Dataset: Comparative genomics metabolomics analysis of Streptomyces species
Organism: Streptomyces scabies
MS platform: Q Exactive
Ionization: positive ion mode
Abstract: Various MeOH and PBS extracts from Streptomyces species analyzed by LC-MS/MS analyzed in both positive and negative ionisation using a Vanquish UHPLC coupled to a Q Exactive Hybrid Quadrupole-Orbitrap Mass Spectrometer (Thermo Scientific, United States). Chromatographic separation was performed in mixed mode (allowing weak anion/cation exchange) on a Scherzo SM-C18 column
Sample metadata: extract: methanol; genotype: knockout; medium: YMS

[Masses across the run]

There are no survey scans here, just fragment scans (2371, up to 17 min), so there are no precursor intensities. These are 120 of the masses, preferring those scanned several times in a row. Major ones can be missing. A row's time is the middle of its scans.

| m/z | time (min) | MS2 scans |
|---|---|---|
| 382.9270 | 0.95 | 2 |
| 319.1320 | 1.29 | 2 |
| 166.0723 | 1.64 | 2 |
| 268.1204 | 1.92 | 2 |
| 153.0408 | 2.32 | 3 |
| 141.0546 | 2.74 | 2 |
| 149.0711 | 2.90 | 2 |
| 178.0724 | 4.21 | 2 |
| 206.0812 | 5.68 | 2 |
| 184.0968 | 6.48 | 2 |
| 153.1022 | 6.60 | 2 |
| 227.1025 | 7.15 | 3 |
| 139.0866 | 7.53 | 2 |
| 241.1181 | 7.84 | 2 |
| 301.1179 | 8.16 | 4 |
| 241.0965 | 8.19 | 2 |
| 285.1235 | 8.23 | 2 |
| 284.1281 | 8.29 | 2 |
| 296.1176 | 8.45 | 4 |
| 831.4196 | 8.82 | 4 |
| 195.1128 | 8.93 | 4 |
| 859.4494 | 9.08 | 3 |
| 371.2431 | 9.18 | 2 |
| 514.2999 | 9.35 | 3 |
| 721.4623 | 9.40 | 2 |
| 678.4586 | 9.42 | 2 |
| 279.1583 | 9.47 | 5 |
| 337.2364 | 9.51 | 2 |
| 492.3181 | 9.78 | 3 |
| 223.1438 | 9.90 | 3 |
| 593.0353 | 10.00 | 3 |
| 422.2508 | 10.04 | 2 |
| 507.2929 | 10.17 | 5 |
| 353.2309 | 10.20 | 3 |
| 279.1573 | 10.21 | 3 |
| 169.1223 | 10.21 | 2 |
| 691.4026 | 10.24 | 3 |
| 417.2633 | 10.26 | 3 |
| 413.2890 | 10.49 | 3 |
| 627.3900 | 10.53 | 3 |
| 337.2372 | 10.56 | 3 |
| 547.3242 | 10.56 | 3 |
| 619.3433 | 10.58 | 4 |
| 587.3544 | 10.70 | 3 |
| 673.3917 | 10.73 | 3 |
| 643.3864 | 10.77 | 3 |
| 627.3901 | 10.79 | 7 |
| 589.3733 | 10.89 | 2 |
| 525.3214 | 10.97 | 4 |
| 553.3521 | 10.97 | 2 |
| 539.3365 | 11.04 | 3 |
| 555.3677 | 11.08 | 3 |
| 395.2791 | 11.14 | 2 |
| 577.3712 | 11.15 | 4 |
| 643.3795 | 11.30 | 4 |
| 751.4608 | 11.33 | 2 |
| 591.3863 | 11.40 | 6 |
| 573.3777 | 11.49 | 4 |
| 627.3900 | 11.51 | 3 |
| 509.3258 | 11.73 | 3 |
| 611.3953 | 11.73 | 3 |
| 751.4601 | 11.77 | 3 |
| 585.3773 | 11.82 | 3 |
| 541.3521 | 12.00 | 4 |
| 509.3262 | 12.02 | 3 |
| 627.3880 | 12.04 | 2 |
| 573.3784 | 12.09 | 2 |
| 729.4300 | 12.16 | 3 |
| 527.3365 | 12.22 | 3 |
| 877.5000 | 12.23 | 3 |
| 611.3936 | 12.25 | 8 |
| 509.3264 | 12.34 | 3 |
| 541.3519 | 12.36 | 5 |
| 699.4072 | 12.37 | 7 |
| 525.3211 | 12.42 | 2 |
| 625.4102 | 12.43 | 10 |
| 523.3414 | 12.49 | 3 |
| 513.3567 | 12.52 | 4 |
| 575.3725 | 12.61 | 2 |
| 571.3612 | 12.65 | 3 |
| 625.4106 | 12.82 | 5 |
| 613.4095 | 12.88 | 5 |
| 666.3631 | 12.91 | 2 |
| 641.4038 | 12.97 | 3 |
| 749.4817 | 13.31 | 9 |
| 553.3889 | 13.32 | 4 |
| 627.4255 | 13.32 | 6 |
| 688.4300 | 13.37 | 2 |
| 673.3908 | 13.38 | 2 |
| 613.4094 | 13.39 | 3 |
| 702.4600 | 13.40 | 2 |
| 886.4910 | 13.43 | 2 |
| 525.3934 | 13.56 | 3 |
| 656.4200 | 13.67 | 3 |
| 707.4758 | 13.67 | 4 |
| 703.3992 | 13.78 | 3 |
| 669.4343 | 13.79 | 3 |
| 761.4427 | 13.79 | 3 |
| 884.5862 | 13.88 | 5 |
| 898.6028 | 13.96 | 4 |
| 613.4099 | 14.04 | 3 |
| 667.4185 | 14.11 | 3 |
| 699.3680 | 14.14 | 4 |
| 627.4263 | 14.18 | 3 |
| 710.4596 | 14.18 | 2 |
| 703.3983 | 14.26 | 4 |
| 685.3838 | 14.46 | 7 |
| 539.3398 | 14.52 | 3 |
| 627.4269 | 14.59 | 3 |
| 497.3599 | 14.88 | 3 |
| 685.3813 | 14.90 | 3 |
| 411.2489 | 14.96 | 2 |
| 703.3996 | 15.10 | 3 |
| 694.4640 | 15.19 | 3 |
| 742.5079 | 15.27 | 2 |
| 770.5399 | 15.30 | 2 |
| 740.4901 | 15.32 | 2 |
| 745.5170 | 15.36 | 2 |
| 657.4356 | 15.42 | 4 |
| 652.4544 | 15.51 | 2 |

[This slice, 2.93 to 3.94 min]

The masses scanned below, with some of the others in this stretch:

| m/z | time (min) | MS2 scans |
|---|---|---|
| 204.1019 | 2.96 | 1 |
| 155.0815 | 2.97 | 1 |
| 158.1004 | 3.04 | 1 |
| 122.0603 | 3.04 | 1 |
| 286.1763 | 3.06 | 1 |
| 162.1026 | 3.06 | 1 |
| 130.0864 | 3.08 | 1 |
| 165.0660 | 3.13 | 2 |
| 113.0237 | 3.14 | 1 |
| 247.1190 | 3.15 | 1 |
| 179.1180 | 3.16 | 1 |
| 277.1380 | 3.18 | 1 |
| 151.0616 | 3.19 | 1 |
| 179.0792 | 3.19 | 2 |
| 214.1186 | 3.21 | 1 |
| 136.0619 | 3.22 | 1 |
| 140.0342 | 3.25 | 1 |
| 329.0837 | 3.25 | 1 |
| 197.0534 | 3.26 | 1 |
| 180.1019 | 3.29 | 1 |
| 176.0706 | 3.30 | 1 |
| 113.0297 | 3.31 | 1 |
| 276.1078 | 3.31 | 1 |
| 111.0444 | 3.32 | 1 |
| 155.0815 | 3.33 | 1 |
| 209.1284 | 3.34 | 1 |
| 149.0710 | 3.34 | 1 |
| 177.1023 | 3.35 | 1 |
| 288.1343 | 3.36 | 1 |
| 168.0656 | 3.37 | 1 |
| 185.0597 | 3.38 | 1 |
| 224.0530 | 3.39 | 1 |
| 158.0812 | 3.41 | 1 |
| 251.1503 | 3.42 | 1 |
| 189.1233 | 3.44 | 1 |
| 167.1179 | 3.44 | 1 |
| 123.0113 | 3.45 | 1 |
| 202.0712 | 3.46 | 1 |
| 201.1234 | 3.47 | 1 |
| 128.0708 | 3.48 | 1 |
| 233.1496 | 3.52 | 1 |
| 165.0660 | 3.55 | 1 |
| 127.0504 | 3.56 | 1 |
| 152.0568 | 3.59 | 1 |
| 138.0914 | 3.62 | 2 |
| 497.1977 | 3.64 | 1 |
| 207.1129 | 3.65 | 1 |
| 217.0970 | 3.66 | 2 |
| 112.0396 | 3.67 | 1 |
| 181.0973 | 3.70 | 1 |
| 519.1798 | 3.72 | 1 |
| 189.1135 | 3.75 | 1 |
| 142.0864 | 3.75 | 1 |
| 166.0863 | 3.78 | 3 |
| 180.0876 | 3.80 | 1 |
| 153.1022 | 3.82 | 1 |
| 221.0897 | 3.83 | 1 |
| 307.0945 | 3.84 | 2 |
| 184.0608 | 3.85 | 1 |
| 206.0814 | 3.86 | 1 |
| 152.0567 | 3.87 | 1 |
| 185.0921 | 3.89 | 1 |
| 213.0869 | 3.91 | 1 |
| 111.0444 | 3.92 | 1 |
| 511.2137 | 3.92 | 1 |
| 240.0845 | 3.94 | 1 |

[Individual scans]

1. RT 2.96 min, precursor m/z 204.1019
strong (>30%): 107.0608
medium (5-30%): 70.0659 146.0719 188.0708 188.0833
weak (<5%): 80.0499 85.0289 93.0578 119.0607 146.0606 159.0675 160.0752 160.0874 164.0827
Likely formula C12H13NO2 ([M+H]+, ion C12H14NO2+). Some main peaks are unassigned, so the spectrum may be mixed.

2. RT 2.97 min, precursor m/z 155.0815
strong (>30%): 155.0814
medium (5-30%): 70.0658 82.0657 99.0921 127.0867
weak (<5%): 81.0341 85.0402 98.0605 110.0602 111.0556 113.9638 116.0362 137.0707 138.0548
Cyclo-prolylglycine, O=C1NCC(=O)N2CCCC12 or a close isomer (C7H10N2O2, [M+H]+). Likely class: Carboxylic acids and derivatives.
Peak assignments:
  70.0658 = C4H8N+
  82.0657 = C5H8N+
  85.0402 = C3H5N2O+
  98.0605 = C5H8NO+
  99.0921 = C5H11N2+
  127.0867 = C6H11N2O+
  137.0707 = C7H9N2O+
  155.0814 = C7H11N2O2+ precursor

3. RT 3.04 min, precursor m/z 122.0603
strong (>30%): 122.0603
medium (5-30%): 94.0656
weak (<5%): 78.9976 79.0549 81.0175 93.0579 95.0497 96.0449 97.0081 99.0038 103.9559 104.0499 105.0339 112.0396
The ion is C7H8NO+.

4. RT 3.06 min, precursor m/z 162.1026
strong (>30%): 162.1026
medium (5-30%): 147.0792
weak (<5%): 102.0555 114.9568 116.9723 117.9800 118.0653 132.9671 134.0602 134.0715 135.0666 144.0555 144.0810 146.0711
Likely formula C9H11N3 ([M+H]+, ion C9H12N3+).
Chance of each structure for C9H11N3 [M+H]+:
  5,6-dimethyl-1H-benzimidazol-2-amine, Cc1cc2nc(N)[nH]c2cc1C, p=35%
  something else, p=65%
Peak assignments:
  118.0653 = C8H8N+
  134.0715 = C7H8N3+
  146.0711 = C8H8N3+
  147.0792 = C8H9N3+•
  162.1026 = C9H12N3+ precursor

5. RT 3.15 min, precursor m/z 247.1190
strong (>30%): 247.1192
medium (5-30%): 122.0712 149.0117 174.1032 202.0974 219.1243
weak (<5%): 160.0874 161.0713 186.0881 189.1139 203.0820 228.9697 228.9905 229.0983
Likely formula C12H14N4O2 ([M+H]+, ion C12H15N4O2+).
Peak assignments:
  122.0712 = C6H8N3+
  160.0874 = C9H10N3+
  161.0713 = C9H9N2O+
  174.1032 = C10H12N3+
  189.1139 = C10H13N4+
  202.0974 = C11H12N3O+
  203.0820 = C11H11N2O2+
  219.1243 = C11H15N4O+
  247.1192 = C12H15N4O2+ precursor

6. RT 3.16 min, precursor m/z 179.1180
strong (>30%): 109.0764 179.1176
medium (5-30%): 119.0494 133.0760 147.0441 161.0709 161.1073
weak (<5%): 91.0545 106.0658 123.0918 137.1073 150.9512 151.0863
The ion is C10H15N2O+.
Peak assignments:
  91.0545 = C7H7+
  106.0658 = C7H8N+
  109.0764 = C6H9N2+
  119.0494 = C8H7O+
  123.0918 = C7H11N2+
  133.0760 = C8H9N2+
  137.1073 = C8H13N2+
  151.0863 = C8H11N2O+
  161.1073 = C10H13N2+
  179.1176 = C10H15N2O+ precursor

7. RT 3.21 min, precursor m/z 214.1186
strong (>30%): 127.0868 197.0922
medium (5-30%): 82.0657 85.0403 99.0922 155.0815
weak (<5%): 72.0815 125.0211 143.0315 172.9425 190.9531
Likely formula C9H15N3O3 ([M+H]+, ion C9H16N3O3+). Likely class: Carboxylic acids and derivatives.
Chance of each structure for C9H15N3O3 [M+H]+:
  2-[(2S,5S)-3,6-dioxo-5-propan-2-ylpiperazin-2-yl]acetamide, CC(C)C1NC(=O)C(CC(N)=O)NC1=O (in silico), p=19%
  something else, p=81%
Peak assignments:
  82.0657 = C5H8N+
  85.0403 = C3H5N2O+
  99.0922 = C5H11N2+
  127.0868 = C6H11N2O+
  155.0815 = C7H11N2O2+
  197.0922 = C9H13N2O3+

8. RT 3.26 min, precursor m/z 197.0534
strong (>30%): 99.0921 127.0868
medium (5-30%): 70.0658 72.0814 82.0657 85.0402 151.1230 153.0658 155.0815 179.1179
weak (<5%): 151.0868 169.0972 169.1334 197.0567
Ion formula probably C6H10N2NaO4+. Another ion of the same compound would help confirm this. Some main peaks are unassigned, so the spectrum may be mixed.

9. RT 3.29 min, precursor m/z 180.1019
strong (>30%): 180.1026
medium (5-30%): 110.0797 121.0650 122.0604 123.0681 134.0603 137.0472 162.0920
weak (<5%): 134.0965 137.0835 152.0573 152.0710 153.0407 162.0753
Likely formula C10H13NO2 ([M+H]+, ion C10H14NO2+).
Peak assignments:
  121.0650 = C8H9O+
  122.0604 = C7H8NO+
  123.0681 = C7H9NO+•
  134.0603 = C8H8NO+
  134.0965 = C9H12N+
  137.0472 = C7H7NO2+•
  137.0835 = C8H11NO+•
  152.0710 = C8H10NO2+
  162.0920 = C10H12NO+
  180.1026 = C10H14NO2+ precursor

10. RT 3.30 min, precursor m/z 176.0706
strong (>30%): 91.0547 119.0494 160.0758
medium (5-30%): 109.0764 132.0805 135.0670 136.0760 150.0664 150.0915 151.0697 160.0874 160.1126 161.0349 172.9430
Likely formula C10H9NO2 ([M+H]+, ion C10H10NO2+).

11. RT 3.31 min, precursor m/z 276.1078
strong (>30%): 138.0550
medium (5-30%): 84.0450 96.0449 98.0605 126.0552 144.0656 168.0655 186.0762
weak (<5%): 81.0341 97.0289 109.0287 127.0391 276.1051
The ion is C11H18NO7+. Likely class: Organooxygen compounds.
Peak assignments:
  84.0450 = C4H6NO+
  96.0449 = C5H6NO+
  98.0605 = C5H8NO+
  126.0552 = C6H8NO2+
  138.0550 = C7H8NO2+
  144.0656 = C6H10NO3+
  168.0655 = C8H10NO3+
  186.0762 = C8H12NO4+
  276.1051 = C11H18NO7+ precursor

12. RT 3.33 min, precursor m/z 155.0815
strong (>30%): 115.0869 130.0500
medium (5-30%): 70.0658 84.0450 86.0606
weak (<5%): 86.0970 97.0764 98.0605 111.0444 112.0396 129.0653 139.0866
The ion is C7H11N2O2+.
Peak assignments:
  70.0658 = C4H8N+
  84.0450 = C4H6NO+
  86.0606 = C4H8NO+

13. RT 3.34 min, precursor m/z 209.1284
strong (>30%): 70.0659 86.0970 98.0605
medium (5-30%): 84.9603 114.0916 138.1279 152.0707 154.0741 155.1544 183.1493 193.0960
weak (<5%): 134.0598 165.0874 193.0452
The ion is C11H17N2O2+. Likely class: Carboxylic acids and derivatives.
Peak assignments:
  70.0659 = C4H8N+
  86.0970 = C5H12N+
  98.0605 = C5H8NO+
  114.0916 = C6H12NO+
  134.0598 = C8H8NO+
  138.1279 = C9H16N+
  152.0707 = C8H10NO2+

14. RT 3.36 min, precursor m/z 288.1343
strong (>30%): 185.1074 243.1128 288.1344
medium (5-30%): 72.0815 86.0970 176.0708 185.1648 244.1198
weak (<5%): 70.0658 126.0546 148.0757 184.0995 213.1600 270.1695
Ion formula probably C15H18N3O3+.
Peak assignments:
  72.0815 = C4H10N+
  86.0970 = C5H12N+
  148.0757 = C9H10NO+
  176.0708 = C10H10NO2+
  185.1074 = C12H13N2+
  243.1128 = C14H15N2O2+
  288.1344 = C15H18N3O3+ precursor

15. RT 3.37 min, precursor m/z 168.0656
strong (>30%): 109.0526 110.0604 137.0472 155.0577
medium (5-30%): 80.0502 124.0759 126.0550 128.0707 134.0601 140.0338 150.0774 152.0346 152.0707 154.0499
The ion is C8H10NO3+.
Peak assignments:
  80.0502 = C5H6N+
  109.0526 = C6H7NO+•
  110.0604 = C6H8NO+
  124.0759 = C7H10NO+
  126.0550 = C6H8NO2+
  137.0472 = C7H7NO2+•
  140.0338 = C6H6NO3+
  152.0346 = C7H6NO3+
  154.0499 = C7H8NO3+
  155.0577 = C7H9NO3+•

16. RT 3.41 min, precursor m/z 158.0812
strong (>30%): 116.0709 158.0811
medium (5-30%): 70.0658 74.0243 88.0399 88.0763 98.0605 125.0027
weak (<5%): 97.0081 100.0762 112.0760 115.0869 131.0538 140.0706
The ion is C7H12NO3+.
Peak assignments:
  70.0658 = C4H8N+
  74.0243 = C2H4NO2+
  88.0399 = C3H6NO2+
  88.0763 = C4H10NO+
  98.0605 = C5H8NO+
  100.0762 = C5H10NO+
  116.0709 = C5H10NO2+
  140.0706 = C7H10NO2+
  158.0811 = C7H12NO3+ precursor

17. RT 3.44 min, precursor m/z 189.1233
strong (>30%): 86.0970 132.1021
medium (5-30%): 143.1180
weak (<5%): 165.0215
Likely formula C8H16N2O3 ([M+H]+, ion C8H17N2O3+). Likely class: Carboxylic acids and derivatives.
Chance of each structure for C8H16N2O3 [M+H]+:
  Gly-Ile, CCC(C)C(NC(=O)CN)C(=O)O, p=16%
  Gly-Leu, CC(C)CC(NC(=O)CN)C(=O)O, p=12%
  something else, p=72%
Peak assignments:
  86.0970 = C5H12N+
  132.1021 = C6H14NO2+
  143.1180 = C7H15N2O+

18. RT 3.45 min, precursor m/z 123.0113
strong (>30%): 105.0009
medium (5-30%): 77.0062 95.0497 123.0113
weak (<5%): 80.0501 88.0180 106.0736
Likely formula C3H6O3S ([M+H]+, ion C3H7O3S+).
Peak assignments:
  77.0062 = C2H5OS+
  105.0009 = C3H5O2S+
  123.0113 = C3H7O3S+ precursor

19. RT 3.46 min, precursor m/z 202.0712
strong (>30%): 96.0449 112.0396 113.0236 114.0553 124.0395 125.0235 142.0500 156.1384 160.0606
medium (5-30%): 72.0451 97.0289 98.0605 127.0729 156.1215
The ion is C8H12NO5+.
Peak assignments:
  72.0451 = C3H6NO+
  96.0449 = C5H6NO+
  97.0289 = C5H5O2+
  98.0605 = C5H8NO+
  112.0396 = C5H6NO2+
  113.0236 = C5H5O3+
  114.0553 = C5H8NO2+
  124.0395 = C6H6NO2+
  125.0235 = C6H5O3+
  142.0500 = C6H8NO3+
  160.0606 = C6H10NO4+

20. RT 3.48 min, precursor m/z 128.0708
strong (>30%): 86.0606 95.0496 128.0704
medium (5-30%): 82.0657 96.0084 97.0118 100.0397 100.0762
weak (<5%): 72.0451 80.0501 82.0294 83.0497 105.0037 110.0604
The ion is C6H10NO2+.
Peak assignments:
  72.0451 = C3H6NO+
  80.0501 = C5H6N+
  82.0657 = C5H8N+
  86.0606 = C4H8NO+
  100.0397 = C4H6NO2+
  100.0762 = C5H10NO+
  110.0604 = C6H8NO+
  128.0704 = C6H10NO2+ precursor

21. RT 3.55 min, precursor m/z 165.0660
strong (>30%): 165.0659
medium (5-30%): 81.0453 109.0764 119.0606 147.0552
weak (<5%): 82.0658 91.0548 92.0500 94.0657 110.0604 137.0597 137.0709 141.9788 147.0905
The ion is C8H9N2O2+.
Peak assignments:
  81.0453 = C4H5N2+
  82.0658 = C5H8N+
  91.0548 = C7H7+
  92.0500 = C6H6N+
  94.0657 = C6H8N+
  109.0764 = C6H9N2+
  110.0604 = C6H8NO+
  119.0606 = C7H7N2+
  137.0709 = C7H9N2O+
  147.0552 = C8H7N2O+
  165.0659 = C8H9N2O2+ precursor

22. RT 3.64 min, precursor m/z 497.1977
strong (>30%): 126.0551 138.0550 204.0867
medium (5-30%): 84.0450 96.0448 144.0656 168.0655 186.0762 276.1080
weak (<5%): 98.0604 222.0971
Putatively (NAG)(NAM)-None (C19H32N2O13, [M+H]+): CC(=O)NC1C(OC2C(CO)OC(O)C(NC(C)=O)C2OC(C)C(=O)O)OC(CO)C(O)C1O. Compound class: Organic oxygen compounds / Organooxygen compounds.
Peak assignments:
  84.0450 = C4H6NO+
  98.0604 = C5H8NO+
  126.0551 = C6H8NO2+
  138.0550 = C7H8NO2+
  144.0656 = C6H10NO3+
  168.0655 = C8H10NO3+
  186.0762 = C8H12NO4+
  204.0867 = C8H14NO5+ HexNAc oxonium
  276.1080 = C11H18NO7+ (*C1C(CO)OC(O)C(NC(C)=O)C1OC(C)C(=O)O)

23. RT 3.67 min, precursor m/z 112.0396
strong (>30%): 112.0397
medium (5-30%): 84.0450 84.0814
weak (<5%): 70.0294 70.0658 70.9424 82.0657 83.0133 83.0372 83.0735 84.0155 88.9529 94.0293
Likely formula C5H5NO2 ([M+H]+, ion C5H6NO2+).
Chance of each structure for C5H5NO2 [M+H]+:
  2,3-Dihydroxypyridine, Oc1cccnc1O, p=16%
  2,5-Dihydroxypyridine, Oc1ccc(O)nc1, p=10%
  3,4-dihydroxypyridine, Oc1ccncc1O, p=6%
  5-imino-4-methylfuran-2-one, CC1=CC(=O)OC1=N, p=5%
  something else, p=63%
Peak assignments:
  70.0294 = C3H4NO+
  83.0133 = C4H3O2+
  84.0450 = C4H6NO+
  94.0293 = C5H4NO+
  112.0397 = C5H6NO2+ precursor

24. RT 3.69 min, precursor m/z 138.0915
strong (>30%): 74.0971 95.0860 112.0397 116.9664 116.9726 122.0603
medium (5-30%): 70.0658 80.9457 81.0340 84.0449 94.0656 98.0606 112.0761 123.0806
The ion is C8H12NO+.

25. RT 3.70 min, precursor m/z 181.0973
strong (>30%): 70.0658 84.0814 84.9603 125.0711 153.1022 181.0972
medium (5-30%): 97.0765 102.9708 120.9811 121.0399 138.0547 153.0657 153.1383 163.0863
The ion is C9H13N2O2+. A better scan would help confirm this.
Peak assignments:
  70.0658 = C4H8N+
  84.0814 = C5H10N+
  97.0765 = C5H9N2+
  121.0399 = C6H5N2O+
  125.0711 = C6H9N2O+
  138.0547 = C7H8NO2+
  153.0657 = C7H9N2O2+
  153.1022 = C8H13N2O+
  163.0863 = C9H11N2O+
  181.0972 = C9H13N2O2+ precursor

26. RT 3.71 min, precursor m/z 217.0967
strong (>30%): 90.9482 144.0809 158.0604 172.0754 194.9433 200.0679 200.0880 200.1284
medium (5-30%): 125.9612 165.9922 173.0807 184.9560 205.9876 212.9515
Ion formula probably C12H13N2O2+. A better scan would help confirm this. Some main peaks are unassigned, so the spectrum may be mixed.

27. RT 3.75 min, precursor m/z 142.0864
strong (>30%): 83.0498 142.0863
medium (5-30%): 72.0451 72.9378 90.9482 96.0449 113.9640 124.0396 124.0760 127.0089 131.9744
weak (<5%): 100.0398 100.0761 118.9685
The ion is C7H12NO2+.
Peak assignments:
  72.0451 = C3H6NO+
  83.0498 = C5H7O+
  96.0449 = C5H6NO+
  100.0398 = C4H6NO2+
  100.0761 = C5H10NO+
  124.0760 = C7H10NO+
  142.0863 = C7H12NO2+ precursor

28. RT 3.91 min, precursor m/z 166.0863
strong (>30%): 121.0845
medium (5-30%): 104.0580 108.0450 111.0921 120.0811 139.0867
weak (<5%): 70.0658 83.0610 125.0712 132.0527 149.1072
Likely formula C9H11NO2 ([M+H]+, ion C9H12NO2+). Some main peaks are unassigned, so the spectrum may be mixed.

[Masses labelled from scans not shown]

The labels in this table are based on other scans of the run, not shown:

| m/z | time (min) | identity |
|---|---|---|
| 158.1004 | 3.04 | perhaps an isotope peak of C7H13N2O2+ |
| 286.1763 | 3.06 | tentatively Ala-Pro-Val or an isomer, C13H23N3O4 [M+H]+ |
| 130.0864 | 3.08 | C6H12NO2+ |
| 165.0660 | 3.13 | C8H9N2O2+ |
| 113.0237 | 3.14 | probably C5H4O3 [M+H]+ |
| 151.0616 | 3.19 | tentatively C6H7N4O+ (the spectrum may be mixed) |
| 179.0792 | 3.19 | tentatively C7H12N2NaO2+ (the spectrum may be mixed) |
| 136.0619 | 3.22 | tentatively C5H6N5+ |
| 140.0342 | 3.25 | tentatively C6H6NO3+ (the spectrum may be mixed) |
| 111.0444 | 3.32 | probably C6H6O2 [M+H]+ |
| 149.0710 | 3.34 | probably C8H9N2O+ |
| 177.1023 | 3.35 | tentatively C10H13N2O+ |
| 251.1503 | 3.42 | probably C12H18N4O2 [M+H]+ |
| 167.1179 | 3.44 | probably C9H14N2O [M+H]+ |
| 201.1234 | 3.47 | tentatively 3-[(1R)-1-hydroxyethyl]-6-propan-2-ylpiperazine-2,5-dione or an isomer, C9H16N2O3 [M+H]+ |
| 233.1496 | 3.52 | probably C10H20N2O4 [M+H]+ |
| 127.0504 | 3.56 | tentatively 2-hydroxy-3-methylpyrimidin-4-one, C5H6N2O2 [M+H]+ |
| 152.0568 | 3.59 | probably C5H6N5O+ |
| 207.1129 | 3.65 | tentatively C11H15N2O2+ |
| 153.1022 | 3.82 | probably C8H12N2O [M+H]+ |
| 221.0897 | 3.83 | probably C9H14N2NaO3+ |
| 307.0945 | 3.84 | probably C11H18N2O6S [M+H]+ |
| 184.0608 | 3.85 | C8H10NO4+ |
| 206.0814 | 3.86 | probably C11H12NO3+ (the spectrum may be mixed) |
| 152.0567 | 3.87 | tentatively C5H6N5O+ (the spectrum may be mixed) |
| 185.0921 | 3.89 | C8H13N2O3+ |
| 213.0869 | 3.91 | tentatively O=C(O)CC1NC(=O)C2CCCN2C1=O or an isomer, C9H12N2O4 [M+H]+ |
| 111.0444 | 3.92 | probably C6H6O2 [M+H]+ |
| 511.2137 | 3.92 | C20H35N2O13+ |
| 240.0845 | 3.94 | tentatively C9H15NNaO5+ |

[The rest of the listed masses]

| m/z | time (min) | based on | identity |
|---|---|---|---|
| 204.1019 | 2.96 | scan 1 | probably C12H13NO2 [M+H]+ (the spectrum may be mixed) |
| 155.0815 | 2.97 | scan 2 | Cyclo-prolylglycine or an isomer, C7H10N2O2 [M+H]+ |
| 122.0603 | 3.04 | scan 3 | probably C7H8NO+ |
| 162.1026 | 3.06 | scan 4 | probably C9H11N3 [M+H]+ |
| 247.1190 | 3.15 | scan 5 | probably C12H14N4O2 [M+H]+ |
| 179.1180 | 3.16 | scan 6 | C10H15N2O+ |
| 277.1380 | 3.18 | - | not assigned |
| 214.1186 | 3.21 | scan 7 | probably C9H15N3O3 [M+H]+ |
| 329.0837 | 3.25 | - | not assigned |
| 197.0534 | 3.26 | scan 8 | tentatively C6H10N2NaO4+ (the spectrum may be mixed) |
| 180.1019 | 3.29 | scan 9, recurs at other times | probably C10H13NO2 [M+H]+ (perhaps background, or a peak's tail) |
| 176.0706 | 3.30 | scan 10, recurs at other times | probably C10H9NO2 [M+H]+ (perhaps background, or a peak's tail) |
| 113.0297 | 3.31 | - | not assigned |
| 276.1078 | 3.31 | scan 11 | C11H18NO7+ |
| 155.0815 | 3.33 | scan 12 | C7H11N2O2+ |
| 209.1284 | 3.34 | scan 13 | C11H17N2O2+ |
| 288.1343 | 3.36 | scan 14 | tentatively C15H18N3O3+ |
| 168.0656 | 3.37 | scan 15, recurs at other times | C8H10NO3+ (perhaps background, or a peak's tail) |
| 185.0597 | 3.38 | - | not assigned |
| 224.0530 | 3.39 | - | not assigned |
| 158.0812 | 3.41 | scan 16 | C7H12NO3+ |
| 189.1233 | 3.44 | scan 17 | probably C8H16N2O3 [M+H]+ |
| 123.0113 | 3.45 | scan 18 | probably C3H6O3S [M+H]+ |
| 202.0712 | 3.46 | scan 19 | C8H12NO5+ |
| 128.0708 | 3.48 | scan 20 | C6H10NO2+ |
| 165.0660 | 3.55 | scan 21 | C8H9N2O2+ |
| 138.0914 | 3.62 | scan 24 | probably C8H12NO+ |
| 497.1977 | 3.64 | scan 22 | putatively (NAG)(NAM)-None, C19H32N2O13 [M+H]+ |
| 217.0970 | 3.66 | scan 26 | tentatively C12H13N2O2+ (the spectrum may be mixed) |
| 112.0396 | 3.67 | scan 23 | probably C5H5NO2 [M+H]+ |
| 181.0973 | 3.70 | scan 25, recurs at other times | probably C9H13N2O2+ (perhaps background, or a peak's tail) |
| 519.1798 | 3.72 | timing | probably [M+Na]+ of the molecule that gives 497.1977 (putatively (NAG)(NAM)-None) |
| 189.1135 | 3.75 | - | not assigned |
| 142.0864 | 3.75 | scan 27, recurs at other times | C7H12NO2+ (perhaps background, or a peak's tail) |
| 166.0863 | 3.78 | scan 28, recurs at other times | probably C9H11NO2 [M+H]+ (the spectrum may be mixed) (perhaps background, or a peak's tail) |
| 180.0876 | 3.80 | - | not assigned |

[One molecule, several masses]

- At 3.64 min, 2 masses probably come from one molecule, putatively (NAG)(NAM)-None (C19H32N2O13): 497.1977 [M+H]+ and 519.1798 [M+Na]+.